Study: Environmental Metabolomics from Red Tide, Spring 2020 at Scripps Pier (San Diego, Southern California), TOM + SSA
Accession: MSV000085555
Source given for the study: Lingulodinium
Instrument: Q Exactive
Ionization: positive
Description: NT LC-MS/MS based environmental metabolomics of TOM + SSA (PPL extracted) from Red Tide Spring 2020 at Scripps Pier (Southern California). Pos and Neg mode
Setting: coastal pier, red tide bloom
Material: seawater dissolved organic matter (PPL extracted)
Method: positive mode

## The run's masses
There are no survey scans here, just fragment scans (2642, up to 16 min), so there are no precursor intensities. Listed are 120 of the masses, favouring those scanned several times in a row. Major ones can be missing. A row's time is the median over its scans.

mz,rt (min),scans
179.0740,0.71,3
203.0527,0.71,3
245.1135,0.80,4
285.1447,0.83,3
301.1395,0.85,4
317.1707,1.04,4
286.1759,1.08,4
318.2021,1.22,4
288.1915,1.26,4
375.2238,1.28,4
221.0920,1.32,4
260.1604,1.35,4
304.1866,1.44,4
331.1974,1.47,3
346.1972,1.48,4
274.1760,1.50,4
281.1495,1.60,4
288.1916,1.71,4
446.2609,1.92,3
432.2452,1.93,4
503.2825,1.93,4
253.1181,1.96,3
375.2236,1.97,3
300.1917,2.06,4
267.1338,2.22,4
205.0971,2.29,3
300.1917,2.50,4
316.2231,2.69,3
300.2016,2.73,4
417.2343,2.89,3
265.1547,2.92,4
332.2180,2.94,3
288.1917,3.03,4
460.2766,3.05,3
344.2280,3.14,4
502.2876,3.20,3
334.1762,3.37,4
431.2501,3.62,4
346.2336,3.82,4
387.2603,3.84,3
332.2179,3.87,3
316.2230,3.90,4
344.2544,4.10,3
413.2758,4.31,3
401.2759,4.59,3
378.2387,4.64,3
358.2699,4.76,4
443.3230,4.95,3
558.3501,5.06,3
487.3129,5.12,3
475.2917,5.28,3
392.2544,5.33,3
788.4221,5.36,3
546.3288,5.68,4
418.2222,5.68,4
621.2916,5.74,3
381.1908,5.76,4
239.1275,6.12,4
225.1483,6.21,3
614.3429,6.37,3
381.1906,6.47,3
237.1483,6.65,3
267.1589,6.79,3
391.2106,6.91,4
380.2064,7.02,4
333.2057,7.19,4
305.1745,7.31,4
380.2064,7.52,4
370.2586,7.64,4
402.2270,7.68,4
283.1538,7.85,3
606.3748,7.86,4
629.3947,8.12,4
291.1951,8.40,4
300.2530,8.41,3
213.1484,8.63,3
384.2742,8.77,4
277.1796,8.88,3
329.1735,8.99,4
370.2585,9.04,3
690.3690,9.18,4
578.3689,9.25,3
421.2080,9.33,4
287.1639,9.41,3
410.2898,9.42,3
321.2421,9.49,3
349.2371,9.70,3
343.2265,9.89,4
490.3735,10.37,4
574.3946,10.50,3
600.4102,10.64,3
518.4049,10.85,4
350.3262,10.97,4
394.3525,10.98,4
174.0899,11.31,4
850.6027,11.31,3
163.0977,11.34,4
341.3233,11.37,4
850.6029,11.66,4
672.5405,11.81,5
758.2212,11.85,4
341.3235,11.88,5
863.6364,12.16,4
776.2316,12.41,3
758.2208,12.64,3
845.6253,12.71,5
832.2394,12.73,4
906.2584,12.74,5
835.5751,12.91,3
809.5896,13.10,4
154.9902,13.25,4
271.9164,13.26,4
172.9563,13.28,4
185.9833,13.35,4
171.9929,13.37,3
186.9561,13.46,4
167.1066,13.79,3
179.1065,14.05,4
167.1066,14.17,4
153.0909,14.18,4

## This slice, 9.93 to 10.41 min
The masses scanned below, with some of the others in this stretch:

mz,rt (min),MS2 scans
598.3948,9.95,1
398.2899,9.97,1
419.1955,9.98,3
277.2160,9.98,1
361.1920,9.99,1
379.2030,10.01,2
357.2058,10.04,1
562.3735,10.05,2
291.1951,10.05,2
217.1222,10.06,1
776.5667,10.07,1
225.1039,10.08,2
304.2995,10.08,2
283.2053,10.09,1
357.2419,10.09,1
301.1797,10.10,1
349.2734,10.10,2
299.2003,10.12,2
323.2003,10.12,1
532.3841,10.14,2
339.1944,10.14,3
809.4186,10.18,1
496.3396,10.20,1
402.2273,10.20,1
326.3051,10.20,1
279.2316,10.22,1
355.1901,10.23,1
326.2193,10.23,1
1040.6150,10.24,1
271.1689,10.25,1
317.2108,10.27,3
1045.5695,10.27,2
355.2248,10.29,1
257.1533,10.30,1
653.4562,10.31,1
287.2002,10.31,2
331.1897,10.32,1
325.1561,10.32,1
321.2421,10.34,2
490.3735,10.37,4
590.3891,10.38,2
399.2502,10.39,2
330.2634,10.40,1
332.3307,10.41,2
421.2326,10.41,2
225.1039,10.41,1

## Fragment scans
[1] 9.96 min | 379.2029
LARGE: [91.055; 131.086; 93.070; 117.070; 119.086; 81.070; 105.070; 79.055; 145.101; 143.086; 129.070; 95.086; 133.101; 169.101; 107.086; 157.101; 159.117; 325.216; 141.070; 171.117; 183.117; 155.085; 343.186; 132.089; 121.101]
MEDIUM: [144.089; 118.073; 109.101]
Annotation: Tentative formulas, best first: C21H32O4P+ 0.61; C22H32ClO3+ 0.26; C26H28NaO+ 0.10. The first would be C21H31O4P as [M+H]+. Under C21H32O4P+: fragments: 183.117 C14H15+, 171.117 C13H15+, 169.101 C13H13+, 159.117 C12H15+, 157.101 C12H13+, 155.085 C12H11+, 145.101 C11H13+, 143.086 C11H11+, 141.070 C11H9+, 133.101 C10H13+, 131.086 C10H11+, 129.070 C10H9+, 121.101 C9H13+, 119.086 C9H11+, 117.070 C9H9+, 109.101 C8H13+, 107.086 C8H11+, 105.070 C8H9+, 95.086 C7H11+, 93.070 C7H9+, 91.055 C7H7+, 81.070 C6H9+, 79.055 C6H7+.

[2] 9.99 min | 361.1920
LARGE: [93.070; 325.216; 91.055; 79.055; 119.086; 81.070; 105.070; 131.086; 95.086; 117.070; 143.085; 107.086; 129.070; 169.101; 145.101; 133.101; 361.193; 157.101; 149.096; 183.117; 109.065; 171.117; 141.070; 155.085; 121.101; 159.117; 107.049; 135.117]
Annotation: Neutral losses: HCl to 325.216. Low-mass fragments fit 171.117 C13H15+, 169.101 C13H13+, 159.117 C12H15+, 157.101 C12H13+, 155.085 C12H11+, 149.096 C10H13O+, 145.101 C11H13+, 143.085 C11H11+, 141.070 C11H9+, 135.117 C10H15+, 133.101 C10H13+, 131.086 C10H11+, 129.070 C10H9+, 121.101 C9H13+, 119.086 C9H11+, 117.070 C9H9+, 109.065 C7H9O+, 107.086 C8H11+, 107.049 C7H7O+, 105.070 C8H9+, 95.086 C7H11+, 93.070 C7H9+, 91.055 C7H7+, 81.070 C6H9+, 79.055 C6H7+. Often a marker: 91.055 (benzyl or tropylium); isomers are possible. Tentative formulas, best first: C22H30ClO2+ 0.28.

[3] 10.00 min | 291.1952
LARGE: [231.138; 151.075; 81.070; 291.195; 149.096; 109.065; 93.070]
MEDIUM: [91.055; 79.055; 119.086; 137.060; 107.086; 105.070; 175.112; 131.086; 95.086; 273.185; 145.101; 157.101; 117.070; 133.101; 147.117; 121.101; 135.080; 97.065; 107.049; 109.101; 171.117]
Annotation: The ion is C18H27O3+.
Peak formulas, by exact mass: 291.195 C18H27O3+ precursor; 273.185 C18H25O2+ (H2O lost); 231.138 C15H19O2+ (C3H8O lost); 175.112 C12H15O+; 171.117 C13H15+; 157.101 C12H13+; 151.075 C9H11O2+; 149.096 C10H13O+; 147.117 C11H15+; 145.101 C11H13+; 137.060 C8H9O2+; 135.080 C9H11O+; 133.101 C10H13+; 131.086 C10H11+; 121.101 C9H13+; 119.086 C9H11+; 117.070 C9H9+; 109.101 C8H13+; 109.065 C7H9O+; 107.086 C8H11+; 107.049 C7H7O+; 105.070 C8H9+; 97.065 C6H9O+; 95.086 C7H11+; 93.070 C7H9+; 91.055 C7H7+; 81.070 C6H9+; 79.055 C6H7+

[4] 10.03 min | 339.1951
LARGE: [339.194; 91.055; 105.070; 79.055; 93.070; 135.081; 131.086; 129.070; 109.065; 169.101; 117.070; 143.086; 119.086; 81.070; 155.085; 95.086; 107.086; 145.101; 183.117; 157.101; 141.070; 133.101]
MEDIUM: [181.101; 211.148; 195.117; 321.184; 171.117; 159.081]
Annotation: The ion is C22H27O3+.
Peak formulas, by exact mass: 339.194 C22H27O3+ precursor; 321.184 C22H25O2+ (H2O lost); 211.148 C16H19+; 195.117 C15H15+; 183.117 C14H15+; 181.101 C14H13+; 171.117 C13H15+; 169.101 C13H13+; 159.081 C11H11O+; 157.101 C12H13+; 155.085 C12H11+; 145.101 C11H13+; 143.086 C11H11+; 141.070 C11H9+; 135.081 C9H11O+; 133.101 C10H13+; 131.086 C10H11+; 129.070 C10H9+; 119.086 C9H11+; 117.070 C9H9+; 109.065 C7H9O+; 107.086 C8H11+; 105.070 C8H9+; 95.086 C7H11+; 93.070 C7H9+; 91.055 C7H7+; 81.070 C6H9+; 79.055 C6H7+

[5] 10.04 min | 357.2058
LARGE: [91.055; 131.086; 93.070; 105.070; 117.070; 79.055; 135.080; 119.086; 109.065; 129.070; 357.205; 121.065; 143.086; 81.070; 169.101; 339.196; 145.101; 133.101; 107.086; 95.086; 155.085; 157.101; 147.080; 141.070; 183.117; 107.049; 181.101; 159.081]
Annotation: The ion is C22H29O4+.
Peak formulas, by exact mass: 357.205 C22H29O4+ precursor; 339.196 C22H27O3+ (H2O lost); 183.117 C14H15+; 181.101 C14H13+; 169.101 C13H13+; 159.081 C11H11O+; 157.101 C12H13+; 155.085 C12H11+; 147.080 C10H11O+; 145.101 C11H13+; 143.086 C11H11+; 141.070 C11H9+; 135.080 C9H11O+; 133.101 C10H13+; 131.086 C10H11+; 129.070 C10H9+; 121.065 C8H9O+; 119.086 C9H11+; 117.070 C9H9+; 109.065 C7H9O+; 107.086 C8H11+; 107.049 C7H7O+; 105.070 C8H9+; 95.086 C7H11+; 93.070 C7H9+; 91.055 C7H7+; 81.070 C6H9+; 79.055 C6H7+

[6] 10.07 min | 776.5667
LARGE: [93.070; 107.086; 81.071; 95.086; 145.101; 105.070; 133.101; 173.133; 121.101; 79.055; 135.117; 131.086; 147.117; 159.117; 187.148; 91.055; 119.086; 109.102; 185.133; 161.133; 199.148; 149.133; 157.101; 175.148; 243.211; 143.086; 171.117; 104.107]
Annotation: Low-mass fragments fit 173.133 C13H17+, 171.117 C13H15+, 161.133 C12H17+, 159.117 C12H15+, 157.101 C12H13+, 149.133 C11H17+, 147.117 C11H15+, 145.101 C11H13+, 143.086 C11H11+, 135.117 C10H15+, 133.101 C10H13+, 131.086 C10H11+, 121.101 C9H13+, 119.086 C9H11+, 109.102 C8H13+, 107.086 C8H11+, 105.070 C8H9+, 104.107 C5H14NO+, 95.086 C7H11+, 93.070 C7H9+, 91.055 C7H7+. Often a marker: 104.107 (choline), 91.055 (benzyl or tropylium); isomers are possible.

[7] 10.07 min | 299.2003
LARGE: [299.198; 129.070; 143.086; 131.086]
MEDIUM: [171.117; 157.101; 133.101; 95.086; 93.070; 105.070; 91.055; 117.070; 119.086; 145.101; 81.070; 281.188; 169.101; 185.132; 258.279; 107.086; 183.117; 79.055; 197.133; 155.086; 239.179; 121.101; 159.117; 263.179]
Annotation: Tentative: Norethindrone (C20H26O2, [M+H]+), C#CC1(O)CCC2C3CCC4=CC(=O)CCC4C3CCC21C, or a close isomer. The isomer C#CC1(O)CCC2C3CC=C4CC(=O)CCC4C3CCC21C fits about as well.
Peak formulas, by exact mass: 299.198 C20H27O2+ precursor; 263.179 C20H23+ (2 H2O lost); 239.179 C18H23+ (C2H4O2 lost); 197.133 C15H17+; 185.132 C14H17+; 183.117 C14H15+; 171.117 C13H15+; 169.101 C13H13+; 159.117 C12H15+; 157.101 C12H13+; 145.101 C11H13+; 143.086 C11H11+; 133.101 C10H13+; 131.086 C10H11+; 129.070 C10H9+; 121.101 C9H13+; 119.086 C9H11+; 117.070 C9H9+; 107.086 C8H11+; 105.070 C8H9+; 95.086 C7H11+; 93.070 C7H9+; 91.055 C7H7+; 81.070 C6H9+; 79.055 C6H7+

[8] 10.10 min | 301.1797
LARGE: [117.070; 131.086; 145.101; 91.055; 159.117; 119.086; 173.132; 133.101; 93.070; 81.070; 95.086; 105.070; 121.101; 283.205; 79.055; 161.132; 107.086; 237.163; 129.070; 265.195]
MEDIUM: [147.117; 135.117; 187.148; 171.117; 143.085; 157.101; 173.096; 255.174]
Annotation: The ion is C19H25O3+. This scan alone may not settle the call.
Peak formulas, by exact mass: 255.174 C18H23O+ (CH2O2 lost); 237.163 C18H21+ (CH2O2 + H2O lost); 187.148 C14H19+; 173.132 C13H17+; 173.096 C12H13O+; 171.117 C13H15+; 161.132 C12H17+; 159.117 C12H15+; 157.101 C12H13+; 147.117 C11H15+; 145.101 C11H13+; 143.085 C11H11+; 135.117 C10H15+; 133.101 C10H13+; 131.086 C10H11+; 129.070 C10H9+; 121.101 C9H13+; 119.086 C9H11+; 117.070 C9H9+; 107.086 C8H11+; 105.070 C8H9+; 95.086 C7H11+; 93.070 C7H9+; 91.055 C7H7+; 81.070 C6H9+; 79.055 C6H7+

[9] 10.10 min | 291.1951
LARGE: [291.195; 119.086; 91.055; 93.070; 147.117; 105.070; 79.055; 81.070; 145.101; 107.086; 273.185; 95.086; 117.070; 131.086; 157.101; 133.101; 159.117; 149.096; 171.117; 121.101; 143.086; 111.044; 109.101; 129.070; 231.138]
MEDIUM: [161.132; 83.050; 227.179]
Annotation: The ion is C18H27O3+.
Peak formulas, by exact mass: 291.195 C18H27O3+ precursor; 273.185 C18H25O2+ (H2O lost); 231.138 C15H19O2+ (C3H8O lost); 227.179 C17H23+ (CH2O2 + H2O lost); 171.117 C13H15+; 161.132 C12H17+; 159.117 C12H15+; 157.101 C12H13+; 149.096 C10H13O+; 147.117 C11H15+; 145.101 C11H13+; 143.086 C11H11+; 133.101 C10H13+; 131.086 C10H11+; 129.070 C10H9+; 121.101 C9H13+; 119.086 C9H11+; 117.070 C9H9+; 111.044 C6H7O2+; 109.101 C8H13+; 107.086 C8H11+; 105.070 C8H9+; 95.086 C7H11+; 93.070 C7H9+; 91.055 C7H7+; 83.050 C5H7O+; 81.070 C6H9+; 79.055 C6H7+

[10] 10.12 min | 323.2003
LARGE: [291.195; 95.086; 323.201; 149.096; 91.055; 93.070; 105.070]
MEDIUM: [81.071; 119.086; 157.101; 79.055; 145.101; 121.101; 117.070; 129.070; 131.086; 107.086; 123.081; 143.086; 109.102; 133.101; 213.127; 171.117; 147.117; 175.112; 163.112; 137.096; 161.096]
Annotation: The ion is C22H27O2+.
Peak formulas, by exact mass: 323.201 C22H27O2+ precursor; 213.127 C15H17O+; 175.112 C12H15O+; 171.117 C13H15+; 163.112 C11H15O+; 161.096 C11H13O+; 157.101 C12H13+; 149.096 C10H13O+; 147.117 C11H15+; 145.101 C11H13+; 143.086 C11H11+; 137.096 C9H13O+; 133.101 C10H13+; 131.086 C10H11+; 129.070 C10H9+; 123.081 C8H11O+; 121.101 C9H13+; 119.086 C9H11+; 117.070 C9H9+; 109.102 C8H13+; 107.086 C8H11+; 105.070 C8H9+; 95.086 C7H11+; 93.070 C7H9+; 91.055 C7H7+; 81.071 C6H9+; 79.055 C6H7+

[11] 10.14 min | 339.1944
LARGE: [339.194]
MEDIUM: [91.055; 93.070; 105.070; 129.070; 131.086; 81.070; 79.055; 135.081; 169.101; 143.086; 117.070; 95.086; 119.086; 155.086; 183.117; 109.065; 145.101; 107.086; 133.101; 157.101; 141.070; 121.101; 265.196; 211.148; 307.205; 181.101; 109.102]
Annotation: The ion is C22H27O3+.
Peak formulas, by exact mass: 339.194 C22H27O3+ precursor; 265.196 C20H25+ (C2H2O3 lost); 211.148 C16H19+; 183.117 C14H15+; 181.101 C14H13+; 169.101 C13H13+; 157.101 C12H13+; 155.086 C12H11+; 145.101 C11H13+; 143.086 C11H11+; 141.070 C11H9+; 135.081 C9H11O+; 133.101 C10H13+; 131.086 C10H11+; 129.070 C10H9+; 121.101 C9H13+; 119.086 C9H11+; 117.070 C9H9+; 109.102 C8H13+; 109.065 C7H9O+; 107.086 C8H11+; 105.070 C8H9+; 95.086 C7H11+; 93.070 C7H9+; 91.055 C7H7+; 81.070 C6H9+; 79.055 C6H7+

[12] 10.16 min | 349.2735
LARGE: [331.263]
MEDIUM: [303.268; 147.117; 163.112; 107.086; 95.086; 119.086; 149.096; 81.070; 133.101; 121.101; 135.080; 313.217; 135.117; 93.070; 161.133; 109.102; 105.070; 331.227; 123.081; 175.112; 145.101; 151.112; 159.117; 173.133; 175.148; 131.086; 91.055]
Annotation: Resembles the [M+H-2H2O]+ spectrum of FA 18:2;O3 (m/z 293.2111); the precursor differs by +C4H8. Ion formula C22H37O3+. The formula is firmer than the structure.
Peak formulas, by exact mass: 331.263 C22H35O2+ (H2O lost); 303.268 C21H35O+ (CH2O2 lost); 175.148 C13H19+; 173.133 C13H17+; 163.112 C11H15O+; 161.133 C12H17+; 159.117 C12H15+; 151.112 C10H15O+; 149.096 C10H13O+; 147.117 C11H15+; 145.101 C11H13+; 135.117 C10H15+; 135.080 C9H11O+; 133.101 C10H13+; 131.086 C10H11+; 123.081 C8H11O+; 121.101 C9H13+; 119.086 C9H11+; 109.102 C8H13+; 107.086 C8H11+; 105.070 C8H9+; 95.086 C7H11+; 93.070 C7H9+; 91.055 C7H7+; 81.070 C6H9+

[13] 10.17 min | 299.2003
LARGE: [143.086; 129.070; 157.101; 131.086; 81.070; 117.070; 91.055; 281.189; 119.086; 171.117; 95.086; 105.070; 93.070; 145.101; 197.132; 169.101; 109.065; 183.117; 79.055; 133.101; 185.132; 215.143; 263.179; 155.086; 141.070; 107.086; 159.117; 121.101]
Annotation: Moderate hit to norethindrone, C#CC1(O)CCC2C3CC=C4CC(=O)CCC4C3CCC21C; C20H26O2 as [M+H]+. The formula is firmer than the structure. Alternative with the same formula: C#CC1(O)CCC2C3CCC4=CC(=O)CCC4C3CCC21C.
Peak formulas, by exact mass: 281.189 C20H25O+ (H2O lost); 263.179 C20H23+ (2 H2O lost); 185.132 C14H17+; 183.117 C14H15+; 171.117 C13H15+; 169.101 C13H13+; 159.117 C12H15+; 157.101 C12H13+; 155.086 C12H11+; 145.101 C11H13+; 143.086 C11H11+; 141.070 C11H9+; 133.101 C10H13+; 131.086 C10H11+; 129.070 C10H9+; 121.101 C9H13+; 119.086 C9H11+; 117.070 C9H9+; 109.065 C7H9O+; 107.086 C8H11+; 105.070 C8H9+; 95.086 C7H11+; 93.070 C7H9+; 91.055 C7H7+; 81.070 C6H9+; 79.055 C6H7+

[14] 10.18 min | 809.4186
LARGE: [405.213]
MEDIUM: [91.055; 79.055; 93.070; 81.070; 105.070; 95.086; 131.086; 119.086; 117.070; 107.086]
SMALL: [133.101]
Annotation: Possibly a dimer of the ion at 405.213. Low-mass fragments fit 131.086 C10H11+, 119.086 C9H11+, 117.070 C9H9+, 107.086 C8H11+, 105.070 C8H9+, 95.086 C7H11+, 93.070 C7H9+, 91.055 C7H7+. Often a marker: 91.055 (benzyl or tropylium); isomers are possible.

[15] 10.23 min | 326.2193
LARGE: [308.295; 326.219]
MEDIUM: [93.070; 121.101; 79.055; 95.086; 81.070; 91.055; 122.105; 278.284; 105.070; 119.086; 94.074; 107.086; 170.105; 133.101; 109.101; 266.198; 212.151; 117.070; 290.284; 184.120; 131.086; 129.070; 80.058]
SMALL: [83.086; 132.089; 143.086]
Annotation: Tentative composition C22H29O2+. What was isolated is the M+1 isotope of that ion.

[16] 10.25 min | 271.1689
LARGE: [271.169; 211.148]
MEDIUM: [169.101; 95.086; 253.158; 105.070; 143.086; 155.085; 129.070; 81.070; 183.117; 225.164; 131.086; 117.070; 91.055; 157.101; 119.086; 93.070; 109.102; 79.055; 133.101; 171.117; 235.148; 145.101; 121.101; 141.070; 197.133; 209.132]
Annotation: The ion is C18H23O2+.
Peak formulas, by exact mass: 271.169 C18H23O2+ precursor; 253.158 C18H21O+ (H2O lost); 235.148 C18H19+ (2 H2O lost); 225.164 C17H21+ (CH2O2 lost); 211.148 C16H19+ (C2H4O2 lost); 209.132 C16H17+ (C2H6O2 lost); 197.133 C15H17+ (C3H6O2 lost); 183.117 C14H15+ (C4H8O2 lost); 171.117 C13H15+; 169.101 C13H13+; 157.101 C12H13+; 155.085 C12H11+; 145.101 C11H13+; 143.086 C11H11+; 141.070 C11H9+; 133.101 C10H13+; 131.086 C10H11+; 129.070 C10H9+; 121.101 C9H13+; 119.086 C9H11+; 117.070 C9H9+; 109.102 C8H13+; 105.070 C8H9+; 95.086 C7H11+; 93.070 C7H9+; 91.055 C7H7+; 81.070 C6H9+; 79.055 C6H7+

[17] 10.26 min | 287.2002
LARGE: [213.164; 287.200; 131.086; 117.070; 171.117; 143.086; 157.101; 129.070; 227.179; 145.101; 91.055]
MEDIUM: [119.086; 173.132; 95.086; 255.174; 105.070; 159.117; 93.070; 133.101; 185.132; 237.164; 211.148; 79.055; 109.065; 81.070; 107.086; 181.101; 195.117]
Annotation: The ion is C19H27O2+.
Peak formulas, by exact mass: 287.200 C19H27O2+ precursor; 255.174 C18H23O+ (CH4O lost); 237.164 C18H21+; 227.179 C17H23+ (C2H4O2 lost); 213.164 C16H21+ (C3H6O2 lost); 211.148 C16H19+ (C3H8O2 lost); 185.132 C14H17+; 173.132 C13H17+; 171.117 C13H15+; 159.117 C12H15+; 157.101 C12H13+; 145.101 C11H13+; 143.086 C11H11+; 133.101 C10H13+; 131.086 C10H11+; 129.070 C10H9+; 119.086 C9H11+; 117.070 C9H9+; 109.065 C7H9O+; 107.086 C8H11+; 105.070 C8H9+; 95.086 C7H11+; 93.070 C7H9+; 91.055 C7H7+; 81.070 C6H9+; 79.055 C6H7+

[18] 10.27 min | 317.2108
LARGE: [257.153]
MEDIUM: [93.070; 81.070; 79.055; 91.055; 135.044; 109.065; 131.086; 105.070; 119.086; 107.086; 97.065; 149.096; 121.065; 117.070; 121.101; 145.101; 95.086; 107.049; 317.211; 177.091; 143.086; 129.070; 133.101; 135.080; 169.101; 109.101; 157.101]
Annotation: Likely formula C20H28O3 ([M+H]+, ion C20H29O3+).
Peak formulas, by exact mass: 317.211 C20H29O3+ precursor; 257.153 C17H21O2+ (C3H8O lost); 177.091 C11H13O2+; 169.101 C13H13+; 157.101 C12H13+; 149.096 C10H13O+; 145.101 C11H13+; 143.086 C11H11+; 135.080 C9H11O+; 135.044 C8H7O2+; 133.101 C10H13+; 131.086 C10H11+; 129.070 C10H9+; 121.101 C9H13+; 121.065 C8H9O+; 119.086 C9H11+; 117.070 C9H9+; 109.101 C8H13+; 109.065 C7H9O+; 107.086 C8H11+; 107.049 C7H7O+; 105.070 C8H9+; 97.065 C6H9O+; 95.086 C7H11+; 93.070 C7H9+; 91.055 C7H7+; 81.070 C6H9+; 79.055 C6H7+

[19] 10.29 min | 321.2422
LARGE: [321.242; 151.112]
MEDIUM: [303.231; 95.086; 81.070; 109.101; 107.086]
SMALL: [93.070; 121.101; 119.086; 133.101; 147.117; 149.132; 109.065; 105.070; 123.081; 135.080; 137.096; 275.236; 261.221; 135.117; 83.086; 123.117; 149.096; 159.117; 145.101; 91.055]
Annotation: Likely formula C20H32O3 ([M+H]+, ion C20H33O3+).
Peak formulas, by exact mass: 321.242 C20H33O3+ precursor; 261.221 C18H29O+ (C2H4O2 lost); 159.117 C12H15+; 151.112 C10H15O+; 149.132 C11H17+; 149.096 C10H13O+; 147.117 C11H15+; 145.101 C11H13+; 137.096 C9H13O+; 135.117 C10H15+; 135.080 C9H11O+; 133.101 C10H13+; 123.117 C9H15+; 123.081 C8H11O+; 121.101 C9H13+; 119.086 C9H11+; 109.101 C8H13+; 109.065 C7H9O+; 107.086 C8H11+; 105.070 C8H9+; 95.086 C7H11+; 93.070 C7H9+; 91.055 C7H7+; 83.086 C6H11+; 81.070 C6H9+
Candidates for C20H32O3 [M+H]+, with the chance of each: 35% 11-(3,4-dimethyl-5-propylfuran-2-yl)undec-10-enoic acid, CCCc1oc(C=CCCCCCCCCC(=O)O)c(C)c1C; 16% 6-Oxocativic acid, CC1=CC(=O)C2C(C)(C)CCCC2(C)C1CCC(C)CC(=O)O; 49% something else

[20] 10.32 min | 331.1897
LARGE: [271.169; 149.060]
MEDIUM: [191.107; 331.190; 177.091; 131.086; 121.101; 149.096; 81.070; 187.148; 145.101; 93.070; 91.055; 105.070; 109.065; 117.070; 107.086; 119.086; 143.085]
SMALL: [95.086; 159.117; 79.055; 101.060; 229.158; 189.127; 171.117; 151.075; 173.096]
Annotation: Likely formula C20H26O4 ([M+H]+, ion C20H27O4+).
Peak formulas, by exact mass: 331.190 C20H27O4+ precursor; 271.169 C18H23O2+ (C2H4O2 lost); 229.158 C16H21O+; 191.107 C12H15O2+; 189.127 C13H17O+; 187.148 C14H19+; 177.091 C11H13O2+; 173.096 C12H13O+; 171.117 C13H15+; 159.117 C12H15+; 151.075 C9H11O2+; 149.096 C10H13O+; 149.060 C9H9O2+; 145.101 C11H13+; 143.085 C11H11+; 131.086 C10H11+; 121.101 C9H13+; 119.086 C9H11+; 117.070 C9H9+; 109.065 C7H9O+; 107.086 C8H11+; 105.070 C8H9+; 101.060 C5H9O2+; 95.086 C7H11+; 93.070 C7H9+; 91.055 C7H7+; 81.070 C6H9+; 79.055 C6H7+

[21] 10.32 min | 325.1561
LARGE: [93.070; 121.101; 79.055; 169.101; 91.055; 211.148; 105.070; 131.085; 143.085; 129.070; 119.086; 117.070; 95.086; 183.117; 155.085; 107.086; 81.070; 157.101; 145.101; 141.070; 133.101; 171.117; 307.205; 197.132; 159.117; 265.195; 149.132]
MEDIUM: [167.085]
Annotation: Tentative composition C19H26KO2+. Another ion of the same compound would help confirm this.
Peak formulas, by exact mass: 211.148 C16H19+; 197.132 C15H17+; 183.117 C14H15+; 171.117 C13H15+; 169.101 C13H13+; 167.085 C13H11+; 159.117 C12H15+; 157.101 C12H13+; 155.085 C12H11+; 149.132 C11H17+; 145.101 C11H13+; 143.085 C11H11+; 141.070 C11H9+; 133.101 C10H13+; 131.085 C10H11+; 129.070 C10H9+; 121.101 C9H13+; 119.086 C9H11+; 117.070 C9H9+; 107.086 C8H11+; 105.070 C8H9+; 95.086 C7H11+; 93.070 C7H9+; 91.055 C7H7+; 81.070 C6H9+; 79.055 C6H7+

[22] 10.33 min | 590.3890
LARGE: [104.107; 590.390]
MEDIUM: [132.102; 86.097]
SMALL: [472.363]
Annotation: Low-mass fragments fit 132.102 C6H14NO2+, 104.107 C5H14NO+, 86.097 C5H12N+. Often a marker: 104.107 (choline); isomers are possible. Tentative formulas, best first: C30H56NO10+ 0.82.

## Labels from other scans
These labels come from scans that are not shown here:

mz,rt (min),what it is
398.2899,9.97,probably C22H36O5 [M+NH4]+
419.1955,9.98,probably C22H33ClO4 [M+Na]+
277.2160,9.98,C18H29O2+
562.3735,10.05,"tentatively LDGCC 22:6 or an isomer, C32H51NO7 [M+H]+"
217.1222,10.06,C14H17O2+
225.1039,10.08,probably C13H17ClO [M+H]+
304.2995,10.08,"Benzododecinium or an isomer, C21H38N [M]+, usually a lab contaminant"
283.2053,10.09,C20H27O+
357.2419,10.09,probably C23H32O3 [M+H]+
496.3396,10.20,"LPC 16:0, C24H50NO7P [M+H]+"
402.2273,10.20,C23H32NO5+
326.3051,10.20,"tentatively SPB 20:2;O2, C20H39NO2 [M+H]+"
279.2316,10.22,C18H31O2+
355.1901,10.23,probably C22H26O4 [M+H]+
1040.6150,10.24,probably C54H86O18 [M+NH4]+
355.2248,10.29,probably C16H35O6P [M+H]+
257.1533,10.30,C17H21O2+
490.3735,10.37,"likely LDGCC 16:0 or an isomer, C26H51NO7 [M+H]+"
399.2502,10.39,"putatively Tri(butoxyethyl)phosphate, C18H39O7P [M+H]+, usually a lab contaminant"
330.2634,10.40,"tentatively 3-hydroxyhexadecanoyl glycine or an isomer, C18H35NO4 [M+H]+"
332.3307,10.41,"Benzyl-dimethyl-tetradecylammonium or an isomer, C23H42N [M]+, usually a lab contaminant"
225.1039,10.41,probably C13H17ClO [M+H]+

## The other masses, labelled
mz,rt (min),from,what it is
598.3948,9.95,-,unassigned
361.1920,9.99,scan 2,unassigned
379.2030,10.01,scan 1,unassigned
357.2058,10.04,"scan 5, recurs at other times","C22H29O4+ (perhaps background, or a peak's tail)"
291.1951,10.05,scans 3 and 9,C18H27O3+
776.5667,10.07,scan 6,unassigned
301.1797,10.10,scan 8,probably C19H25O3+
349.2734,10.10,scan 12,C22H37O3+
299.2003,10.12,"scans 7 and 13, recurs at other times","tentatively Norethindrone or an isomer, C20H26O2 [M+H]+ (perhaps background, or a peak's tail)"
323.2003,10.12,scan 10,C22H27O2+
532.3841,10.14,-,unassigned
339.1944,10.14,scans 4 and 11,C22H27O3+
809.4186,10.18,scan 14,unassigned
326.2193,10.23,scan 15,perhaps an isotope peak of C22H29O2+
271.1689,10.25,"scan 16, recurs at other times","C18H23O2+ (perhaps background, or a peak's tail)"
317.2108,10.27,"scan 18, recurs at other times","probably C20H28O3 [M+H]+ (perhaps background, or a peak's tail)"
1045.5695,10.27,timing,probably [M+Na]+ of the molecule that gives 1040.6150 (C54H86O18)
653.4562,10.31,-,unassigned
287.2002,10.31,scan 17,C19H27O2+
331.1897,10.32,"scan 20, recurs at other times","probably C20H26O4 [M+H]+ (perhaps background, or a peak's tail)"
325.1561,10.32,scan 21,tentatively C19H26KO2+
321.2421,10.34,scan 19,probably C20H32O3 [M+H]+
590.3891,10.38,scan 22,unassigned
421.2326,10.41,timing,"probably [M+Na]+ of the molecule that gives 399.2502 (putatively Tri(butoxyethyl)phosphate), usually a lab contaminant"

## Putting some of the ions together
- At 10.24 min, 2 masses probably come from one molecule, C54H86O18: 1040.6150 [M+NH4]+ and 1045.5695 [M+Na]+.
- At 10.39 min, 2 masses probably come from one molecule, putatively Tri(butoxyethyl)phosphate (C18H39O7P), usually a lab contaminant: 399.2502 [M+H]+ and 421.2326 [M+Na]+.